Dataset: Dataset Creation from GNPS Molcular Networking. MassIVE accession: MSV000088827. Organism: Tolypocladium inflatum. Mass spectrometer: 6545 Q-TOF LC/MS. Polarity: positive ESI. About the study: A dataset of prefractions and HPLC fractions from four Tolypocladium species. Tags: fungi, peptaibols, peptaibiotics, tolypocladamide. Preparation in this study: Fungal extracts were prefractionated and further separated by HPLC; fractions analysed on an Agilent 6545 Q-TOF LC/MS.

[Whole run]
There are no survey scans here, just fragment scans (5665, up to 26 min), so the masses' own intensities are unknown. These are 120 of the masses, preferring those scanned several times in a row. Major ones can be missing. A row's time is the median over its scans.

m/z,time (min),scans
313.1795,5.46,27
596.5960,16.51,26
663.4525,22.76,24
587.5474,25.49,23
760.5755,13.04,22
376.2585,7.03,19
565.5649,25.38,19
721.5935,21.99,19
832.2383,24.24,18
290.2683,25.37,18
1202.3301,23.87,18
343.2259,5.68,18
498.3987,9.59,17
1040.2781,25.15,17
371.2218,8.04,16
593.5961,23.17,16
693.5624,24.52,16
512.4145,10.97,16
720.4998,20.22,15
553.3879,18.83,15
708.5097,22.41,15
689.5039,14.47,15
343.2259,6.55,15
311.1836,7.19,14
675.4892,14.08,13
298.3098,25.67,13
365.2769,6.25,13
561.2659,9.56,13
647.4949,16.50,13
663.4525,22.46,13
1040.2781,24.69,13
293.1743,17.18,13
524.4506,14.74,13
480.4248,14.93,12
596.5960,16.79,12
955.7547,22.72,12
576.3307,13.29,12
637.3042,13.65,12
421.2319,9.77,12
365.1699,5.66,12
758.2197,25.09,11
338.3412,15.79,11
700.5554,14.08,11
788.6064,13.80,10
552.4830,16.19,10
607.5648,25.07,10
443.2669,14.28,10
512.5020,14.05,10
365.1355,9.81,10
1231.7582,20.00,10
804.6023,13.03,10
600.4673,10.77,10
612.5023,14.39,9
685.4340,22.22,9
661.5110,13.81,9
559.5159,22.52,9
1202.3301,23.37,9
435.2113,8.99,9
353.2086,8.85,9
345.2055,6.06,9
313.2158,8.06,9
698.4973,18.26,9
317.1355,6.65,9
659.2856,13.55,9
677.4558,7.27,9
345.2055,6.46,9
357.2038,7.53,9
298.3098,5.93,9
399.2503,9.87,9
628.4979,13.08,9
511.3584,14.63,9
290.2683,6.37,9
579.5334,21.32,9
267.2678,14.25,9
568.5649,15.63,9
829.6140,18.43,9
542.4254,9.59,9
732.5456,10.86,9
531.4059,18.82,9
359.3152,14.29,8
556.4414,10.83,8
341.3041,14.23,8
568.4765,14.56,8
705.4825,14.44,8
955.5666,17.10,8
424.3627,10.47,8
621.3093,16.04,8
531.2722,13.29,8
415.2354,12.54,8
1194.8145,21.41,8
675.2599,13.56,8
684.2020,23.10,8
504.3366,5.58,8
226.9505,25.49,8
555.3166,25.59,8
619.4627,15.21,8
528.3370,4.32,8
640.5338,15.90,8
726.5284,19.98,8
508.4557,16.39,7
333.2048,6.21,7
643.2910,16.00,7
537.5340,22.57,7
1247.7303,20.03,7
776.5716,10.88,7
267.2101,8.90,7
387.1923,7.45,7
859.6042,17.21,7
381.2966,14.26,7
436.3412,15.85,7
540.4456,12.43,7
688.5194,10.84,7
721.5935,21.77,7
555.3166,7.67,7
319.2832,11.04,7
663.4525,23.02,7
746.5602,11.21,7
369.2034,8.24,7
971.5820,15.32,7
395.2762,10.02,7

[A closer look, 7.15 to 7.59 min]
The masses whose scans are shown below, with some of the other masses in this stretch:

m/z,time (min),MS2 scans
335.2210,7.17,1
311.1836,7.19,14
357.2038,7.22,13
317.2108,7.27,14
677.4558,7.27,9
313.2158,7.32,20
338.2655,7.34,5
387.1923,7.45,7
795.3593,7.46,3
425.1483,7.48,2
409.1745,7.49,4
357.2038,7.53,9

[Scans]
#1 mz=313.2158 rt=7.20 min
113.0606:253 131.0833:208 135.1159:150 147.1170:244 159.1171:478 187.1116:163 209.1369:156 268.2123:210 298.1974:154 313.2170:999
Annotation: Composition C21H29O2+; not identified further.
Annotated peaks: 135.1159 = C10H15+ | 147.1170 = C11H15+ | 159.1171 = C12H15+ | 187.1116 = C13H15O+ | 313.2170 = precursor
Chance of each structure: hydroxyprogesterone, CC(=O)C1(O)CCC2C3CCC4=CC(=O)CCC4(C)C3CCC21C as [M+H-H2O]+ (0.24) | CC=CC12CCC(=O)C=C1CCC1C3CCC(=O)C3(C)CCC12 as [M+H]+ (0.07) | C=C1C=C2CCC3C4CCC(=O)C4(C)CCC3C23COCC1C3 as [M+H]+ (0.06) | not listed (0.63)

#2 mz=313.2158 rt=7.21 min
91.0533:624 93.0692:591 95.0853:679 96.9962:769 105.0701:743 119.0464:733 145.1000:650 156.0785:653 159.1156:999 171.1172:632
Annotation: Composition C21H29O2+; not identified further.
Annotated peaks: 91.0533 = C7H7+ | 93.0692 = C7H9+ | 95.0853 = C7H11+ | 105.0701 = C8H9+ | 145.1000 = C11H13+ | 159.1156 = C12H15+ | 171.1172 = C13H15+

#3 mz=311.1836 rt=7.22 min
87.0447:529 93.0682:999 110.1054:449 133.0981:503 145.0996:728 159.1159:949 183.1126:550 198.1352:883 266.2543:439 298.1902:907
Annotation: By mass alone: 159.1159 C12H15+, 87.0447 C4H7O2+. No formula scored well. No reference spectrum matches.

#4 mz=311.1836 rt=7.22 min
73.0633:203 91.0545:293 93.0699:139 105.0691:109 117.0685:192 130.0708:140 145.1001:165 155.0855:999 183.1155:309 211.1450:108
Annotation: Tentative composition C17H27O5+.
Annotated peaks: 91.0545 = C7H7+ | 93.0699 = C7H9+ | 105.0691 = C8H9+ | 145.1001 = C11H13+ | 155.0855 = C12H11+ | 183.1155 = C14H15+

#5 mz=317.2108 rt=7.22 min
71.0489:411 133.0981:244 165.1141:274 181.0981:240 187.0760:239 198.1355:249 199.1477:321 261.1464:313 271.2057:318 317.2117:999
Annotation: Likely formula C20H28O3 ([M+H]+, ion C20H29O3+).

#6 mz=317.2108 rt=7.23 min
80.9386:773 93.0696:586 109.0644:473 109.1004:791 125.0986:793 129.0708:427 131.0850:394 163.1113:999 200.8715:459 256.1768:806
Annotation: Likely formula C20H28O3 ([M+H]+, ion C20H29O3+). Much of the strong signal is not assigned to this ion.

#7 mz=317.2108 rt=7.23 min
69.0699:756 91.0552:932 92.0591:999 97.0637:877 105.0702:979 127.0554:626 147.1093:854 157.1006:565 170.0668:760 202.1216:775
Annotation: Tentative composition C20H29O3+. Much of the strong signal is not assigned to this ion.

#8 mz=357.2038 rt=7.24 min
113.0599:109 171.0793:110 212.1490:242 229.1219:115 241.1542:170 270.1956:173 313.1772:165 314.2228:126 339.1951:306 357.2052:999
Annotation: Tentative composition C20H30NaO4+. A better scan would help confirm this.

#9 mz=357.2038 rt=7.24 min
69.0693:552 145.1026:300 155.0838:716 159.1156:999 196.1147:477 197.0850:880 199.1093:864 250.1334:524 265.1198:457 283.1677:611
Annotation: Likely formula C20H30O4 ([M+Na]+, ion C20H30NaO4+). A better scan would help confirm this.
Annotated peaks: 69.0693 = C5H9+ | 159.1156 = C12H15+ | 199.1093 = C12H16NaO+

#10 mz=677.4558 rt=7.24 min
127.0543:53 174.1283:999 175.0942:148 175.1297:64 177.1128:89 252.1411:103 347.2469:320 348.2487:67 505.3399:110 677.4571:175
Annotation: By mass alone: 174.1283 C12H16N+, 127.0543 C10H7+. No formula scored well. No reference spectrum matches.

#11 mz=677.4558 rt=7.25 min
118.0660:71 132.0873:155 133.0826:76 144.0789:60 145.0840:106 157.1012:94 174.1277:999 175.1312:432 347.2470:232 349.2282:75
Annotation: By mass alone: 174.1277 C12H16N+, 157.1012 C12H13+, 118.0660 C8H8N+. No formula scored well. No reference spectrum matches.

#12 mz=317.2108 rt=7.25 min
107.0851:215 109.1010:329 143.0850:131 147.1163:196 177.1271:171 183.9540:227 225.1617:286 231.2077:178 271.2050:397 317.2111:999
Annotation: Composition C20H29O3+; not identified further.
Annotated peaks: 107.0851 = C8H11+ | 109.1010 = C8H13+ | 143.0850 = C11H11+ | 147.1163 = C11H15+ | 177.1271 = C12H17O+ | 271.2050 = C19H27O+ | 317.2111 = precursor

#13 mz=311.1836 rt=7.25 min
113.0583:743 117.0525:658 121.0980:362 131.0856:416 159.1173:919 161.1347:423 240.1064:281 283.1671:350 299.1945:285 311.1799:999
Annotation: By mass alone: 159.1173 C12H15+, 131.0856 C10H11+. No formula scored well. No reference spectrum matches.

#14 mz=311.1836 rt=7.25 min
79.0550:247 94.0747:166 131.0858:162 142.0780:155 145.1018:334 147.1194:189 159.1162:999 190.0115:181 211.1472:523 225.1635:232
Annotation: By mass alone: 159.1162 C12H15+, 145.1018 C11H13+, 131.0858 C10H11+, 79.0550 C6H7+. Candidate ion formulas, none certain: C17H27O5+, score 0.22. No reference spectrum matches.

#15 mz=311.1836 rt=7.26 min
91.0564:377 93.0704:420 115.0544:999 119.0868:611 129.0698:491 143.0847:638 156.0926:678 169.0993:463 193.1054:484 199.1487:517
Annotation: Tentative composition C17H27O5+.
Annotated peaks: 93.0704 = C7H9+ | 115.0544 = C9H7+ | 129.0698 = C10H9+ | 143.0847 = C11H11+ | 156.0926 = C12H12+• | 199.1487 = C15H19+

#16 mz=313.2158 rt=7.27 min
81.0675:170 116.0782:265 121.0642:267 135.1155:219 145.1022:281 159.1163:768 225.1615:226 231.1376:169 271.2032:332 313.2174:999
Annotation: Tentative composition C21H29O2+.

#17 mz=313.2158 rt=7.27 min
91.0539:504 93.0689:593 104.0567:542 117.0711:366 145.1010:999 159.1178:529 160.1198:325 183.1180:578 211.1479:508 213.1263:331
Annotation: Likely formula C21H28O2 ([M+H]+, ion C21H29O2+).

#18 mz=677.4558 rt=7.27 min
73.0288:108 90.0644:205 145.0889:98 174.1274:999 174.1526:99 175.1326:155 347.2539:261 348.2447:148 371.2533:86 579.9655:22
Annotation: By mass alone: 174.1274 C12H16N+, 73.0288 C3H5O2+. No formula scored well. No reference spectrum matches.

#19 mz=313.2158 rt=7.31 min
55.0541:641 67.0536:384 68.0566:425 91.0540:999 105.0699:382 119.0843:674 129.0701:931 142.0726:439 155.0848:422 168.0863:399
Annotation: Composition C21H29O2+; not identified further.
Annotated peaks: 55.0541 = C4H7+ | 67.0536 = C5H7+ | 91.0540 = C7H7+ | 105.0699 = C8H9+ | 119.0843 = C9H11+ | 129.0701 = C10H9+ | 155.0848 = C12H11+
Chance of each structure for C21H28O2 [M+H]+: C#CC1(O)CCC2C3CCC4CC(=O)C=CC4(C)C3CCC21C (0.18) | not listed (0.82)

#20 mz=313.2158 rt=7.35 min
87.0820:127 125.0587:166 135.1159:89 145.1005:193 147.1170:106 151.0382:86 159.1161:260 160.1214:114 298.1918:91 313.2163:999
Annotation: Composition C21H29O2+; not identified further.
Annotated peaks: 125.0587 = C7H9O2+ | 135.1159 = C10H15+ | 145.1005 = C11H13+ | 147.1170 = C11H15+ | 159.1161 = C12H15+ | 298.1918 = C20H26O2+• | 313.2163 = precursor

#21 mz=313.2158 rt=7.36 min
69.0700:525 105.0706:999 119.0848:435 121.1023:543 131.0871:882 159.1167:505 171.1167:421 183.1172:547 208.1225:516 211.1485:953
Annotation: Composition C21H29O2+; not identified further.
Annotated peaks: 69.0700 = C5H9+ | 105.0706 = C8H9+ | 119.0848 = C9H11+ | 159.1167 = C12H15+ | 171.1167 = C13H15+ | 183.1172 = C14H15+ | 211.1485 = C16H19+
Chance of each structure for C21H28O2 [M+H]+: dydrogesterone, CC(=O)C1CCC2C3C=CC4=CC(=O)CCC4(C)C3CCC12C (0.24) | not listed (0.76)

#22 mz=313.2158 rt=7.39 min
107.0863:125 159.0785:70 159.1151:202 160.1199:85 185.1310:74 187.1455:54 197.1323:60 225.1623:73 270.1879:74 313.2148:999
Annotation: Tentative composition C21H29O2+.

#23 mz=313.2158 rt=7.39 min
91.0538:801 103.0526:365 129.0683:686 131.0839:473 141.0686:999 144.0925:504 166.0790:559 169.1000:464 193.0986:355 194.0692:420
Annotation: Tentative composition C21H29O2+.

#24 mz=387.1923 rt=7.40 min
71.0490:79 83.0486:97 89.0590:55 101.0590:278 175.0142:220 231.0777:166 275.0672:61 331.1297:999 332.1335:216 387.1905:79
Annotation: Tentative composition C21H27N2O5+.
Annotated peaks: 71.0490 = C4H7O+ | 83.0486 = C5H7O+ | 101.0590 = C5H9O2+ | 275.0672 = C13H11N2O5+ | 331.1297 = C17H19N2O5+ | 387.1905 = precursor

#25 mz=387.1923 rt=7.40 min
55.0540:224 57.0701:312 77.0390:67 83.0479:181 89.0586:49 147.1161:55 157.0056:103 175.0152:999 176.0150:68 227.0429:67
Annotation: Likely formula C19H31O6P ([M+H]+, ion C19H32O6P+).
Annotated peaks: 55.0540 = C4H7+ | 57.0701 = C4H9+ | 77.0390 = C6H5+ | 89.0586 = C4H9O2+ | 147.1161 = C11H15+ | 157.0056 = C6H6O3P+ | 175.0152 = C6H8O4P+
Chance of each structure for C19H31O6P [M+H]+: CC(C)(C)c1ccc(OP2(=O)OCC(CO)(CO)CO2)c(C(C)(C)C)c1 (in silico) (0.17) | not listed (0.83)

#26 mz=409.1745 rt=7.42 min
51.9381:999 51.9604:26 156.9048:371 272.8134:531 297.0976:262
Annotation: Elutes with scan 25, and the two masses fit one molecule, C19H31O6P, as [M+H]+ there and [M+Na]+ here. That would make the ion C19H31NaO6P+.

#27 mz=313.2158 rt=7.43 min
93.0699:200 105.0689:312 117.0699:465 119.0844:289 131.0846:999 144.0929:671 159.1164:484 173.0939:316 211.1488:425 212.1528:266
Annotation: Likely formula C21H28O2 ([M+H]+, ion C21H29O2+).
Annotated peaks: 93.0699 = C7H9+ | 105.0689 = C8H9+ | 117.0699 = C9H9+ | 119.0844 = C9H11+ | 131.0846 = C10H11+ | 144.0929 = C11H12+• | 159.1164 = C12H15+ | 211.1488 = C16H19+
Chance of each structure for C21H28O2 [M+H]+: dydrogesterone, CC(=O)C1CCC2C3C=CC4=CC(=O)CCC4(C)C3CCC12C (0.32) | C#CC1(O)CCC2C3C(C)CC4=CC(=O)CCC4C3CCC21C (0.19) | CC12CCC3C(CCC4=CC(=O)C5CCCC43C5)C1CCC2=O (0.05) | not listed (0.44)

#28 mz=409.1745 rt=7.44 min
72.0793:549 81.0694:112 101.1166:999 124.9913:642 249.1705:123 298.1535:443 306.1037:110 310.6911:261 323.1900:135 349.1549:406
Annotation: Appears at about the same time as scan 25, and the two masses fit one molecule, C19H31O6P, as [M+H]+ there and [M+Na]+ here. Without that clue: Tentative composition C21H26N2NaO5+. This ion alone may not settle the call. Much of the strong signal is not assigned to this ion.

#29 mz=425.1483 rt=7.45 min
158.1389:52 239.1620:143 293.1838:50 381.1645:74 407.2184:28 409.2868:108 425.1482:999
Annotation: Appears at about the same time as scan 25, and together they fit one molecule, C19H31O6P, as [M+H]+ there and [M+K]+ here. That would make the ion C19H31KO6P+.

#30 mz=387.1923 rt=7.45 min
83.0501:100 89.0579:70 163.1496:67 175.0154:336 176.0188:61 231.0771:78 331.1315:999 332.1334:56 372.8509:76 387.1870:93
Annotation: Tentative composition C21H27N2O5+. A better scan would help confirm this.

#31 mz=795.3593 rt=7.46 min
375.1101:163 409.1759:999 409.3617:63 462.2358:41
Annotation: Elutes with scan 25, and the two masses fit one molecule, C19H31O6P, as [M+H]+ there and [2M+Na]+ here. That would make the ion C38H62NaO12P2+.

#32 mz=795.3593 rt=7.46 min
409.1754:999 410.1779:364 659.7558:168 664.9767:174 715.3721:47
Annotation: Comes out with scan 25, and the two masses fit one molecule, C19H31O6P, as [M+H]+ there and [2M+Na]+ here. That would make the ion C38H62NaO12P2+.

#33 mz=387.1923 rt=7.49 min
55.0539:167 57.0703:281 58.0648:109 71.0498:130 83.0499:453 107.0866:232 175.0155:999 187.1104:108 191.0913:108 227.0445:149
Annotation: Tentative composition C21H27N2O5+. A better scan would help confirm this.
Annotated peaks: 55.0539 = C4H7+ | 57.0703 = C4H9+ | 58.0648 = C3H8N+ | 71.0498 = C4H7O+ | 83.0499 = C5H7O+ | 187.1104 = C13H15O+ | 191.0913 = C8H15O5+ | 227.0445 = C12H7N2O3+

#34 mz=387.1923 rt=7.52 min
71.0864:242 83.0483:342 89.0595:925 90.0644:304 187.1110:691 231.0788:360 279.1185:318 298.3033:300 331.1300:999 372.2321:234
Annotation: Tentative composition C21H27N2O5+. A better scan would help confirm this.
Annotated peaks: 71.0864 = C5H11+ | 83.0483 = C5H7O+ | 187.1110 = C13H15O+ | 331.1300 = C17H19N2O5+

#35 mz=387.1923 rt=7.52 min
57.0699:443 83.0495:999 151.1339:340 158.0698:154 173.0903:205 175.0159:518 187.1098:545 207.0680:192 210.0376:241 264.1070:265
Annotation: Tentative composition C21H27N2O5+. A better scan would help confirm this. Much of the strong signal is not assigned to this ion.

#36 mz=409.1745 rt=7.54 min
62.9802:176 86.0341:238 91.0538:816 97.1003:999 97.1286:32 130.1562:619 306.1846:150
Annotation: Appears at about the same time as scan 25, and the two masses fit one molecule, C19H31O6P, as [M+H]+ there and [M+Na]+ here. From this scan alone: Tentative composition C21H26N2NaO5+. This ion alone may not settle the call.
Annotated peaks: 91.0538 = C7H7+ | 97.1003 = C7H13+

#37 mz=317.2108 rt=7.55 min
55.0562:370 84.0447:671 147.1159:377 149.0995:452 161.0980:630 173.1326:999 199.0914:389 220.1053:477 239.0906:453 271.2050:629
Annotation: Composition C20H29O3+; not identified further.

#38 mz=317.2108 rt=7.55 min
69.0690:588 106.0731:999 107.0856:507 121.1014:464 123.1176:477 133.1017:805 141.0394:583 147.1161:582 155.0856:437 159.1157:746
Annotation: Tentative composition C20H29O3+.
Annotated peaks: 69.0690 = C5H9+ | 107.0856 = C8H11+ | 121.1014 = C9H13+ | 123.1176 = C9H15+ | 133.1017 = C10H13+ | 147.1161 = C11H15+ | 155.0856 = C12H11+ | 159.1157 = C12H15+
Chance of each structure for C20H28O3 [M+H]+: Koumbalone A, CC1=CC(=O)C(O)C(C)=CCC(=O)C(C)=CC2C(CC1)C2(C)C (0.11) | 14-Dehydroagrostistachin, CC1=CC(=O)CC(C)=CC(O)C(=O)C(C)=CC2C(CC1)C2(C)C (0.07) | Microclavatin, CC1=CC2C(CCC(C)CC(=O)C3OC3(C)C=CC1=O)C2(C)C (0.07) | not listed (0.75)

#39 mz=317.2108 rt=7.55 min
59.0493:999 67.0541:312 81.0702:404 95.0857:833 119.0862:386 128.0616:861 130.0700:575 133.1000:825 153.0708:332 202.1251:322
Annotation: Composition C20H29O3+; not identified further.
Annotated peaks: 59.0493 = C3H7O+ | 67.0541 = C5H7+ | 81.0702 = C6H9+ | 95.0857 = C7H11+ | 119.0862 = C9H11+ | 128.0616 = C10H8+• | 133.1000 = C10H13+

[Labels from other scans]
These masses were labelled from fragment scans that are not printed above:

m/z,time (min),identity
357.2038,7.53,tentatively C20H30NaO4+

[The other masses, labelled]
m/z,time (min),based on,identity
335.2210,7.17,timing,probably [M+H]+ of the molecule that gives 357.2038 (C20H30O4)
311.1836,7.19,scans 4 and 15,tentatively C17H27O5+
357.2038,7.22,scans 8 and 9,probably C20H30O4 [M+Na]+
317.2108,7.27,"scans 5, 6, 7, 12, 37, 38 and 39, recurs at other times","probably C20H28O3 [M+H]+ (perhaps background, or a peak's tail)"
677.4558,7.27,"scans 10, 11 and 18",no label
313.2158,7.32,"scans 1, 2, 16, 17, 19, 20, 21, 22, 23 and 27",probably C21H28O2 [M+H]+
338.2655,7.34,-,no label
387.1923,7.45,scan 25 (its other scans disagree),probably C19H31O6P [M+H]+
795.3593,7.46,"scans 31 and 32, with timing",probably [2M+Na]+ of the molecule that gives 387.1923 (C19H31O6P)
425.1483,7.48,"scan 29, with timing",probably [M+K]+ of the molecule that gives 387.1923 (C19H31O6P)
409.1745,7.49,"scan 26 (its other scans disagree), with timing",probably [M+Na]+ of the molecule that gives 387.1923 (C19H31O6P)

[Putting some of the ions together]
- At 7.22 min, 2 masses probably come from one molecule, C20H30O4: 357.2038 [M+Na]+ and 335.2210 [M+H]+.
- At 7.45 min, 4 masses probably come from one molecule, C19H31O6P: 387.1923 [M+H]+, 409.1745 [M+Na]+, 425.1483 [M+K]+ and 795.3593 [2M+Na]+.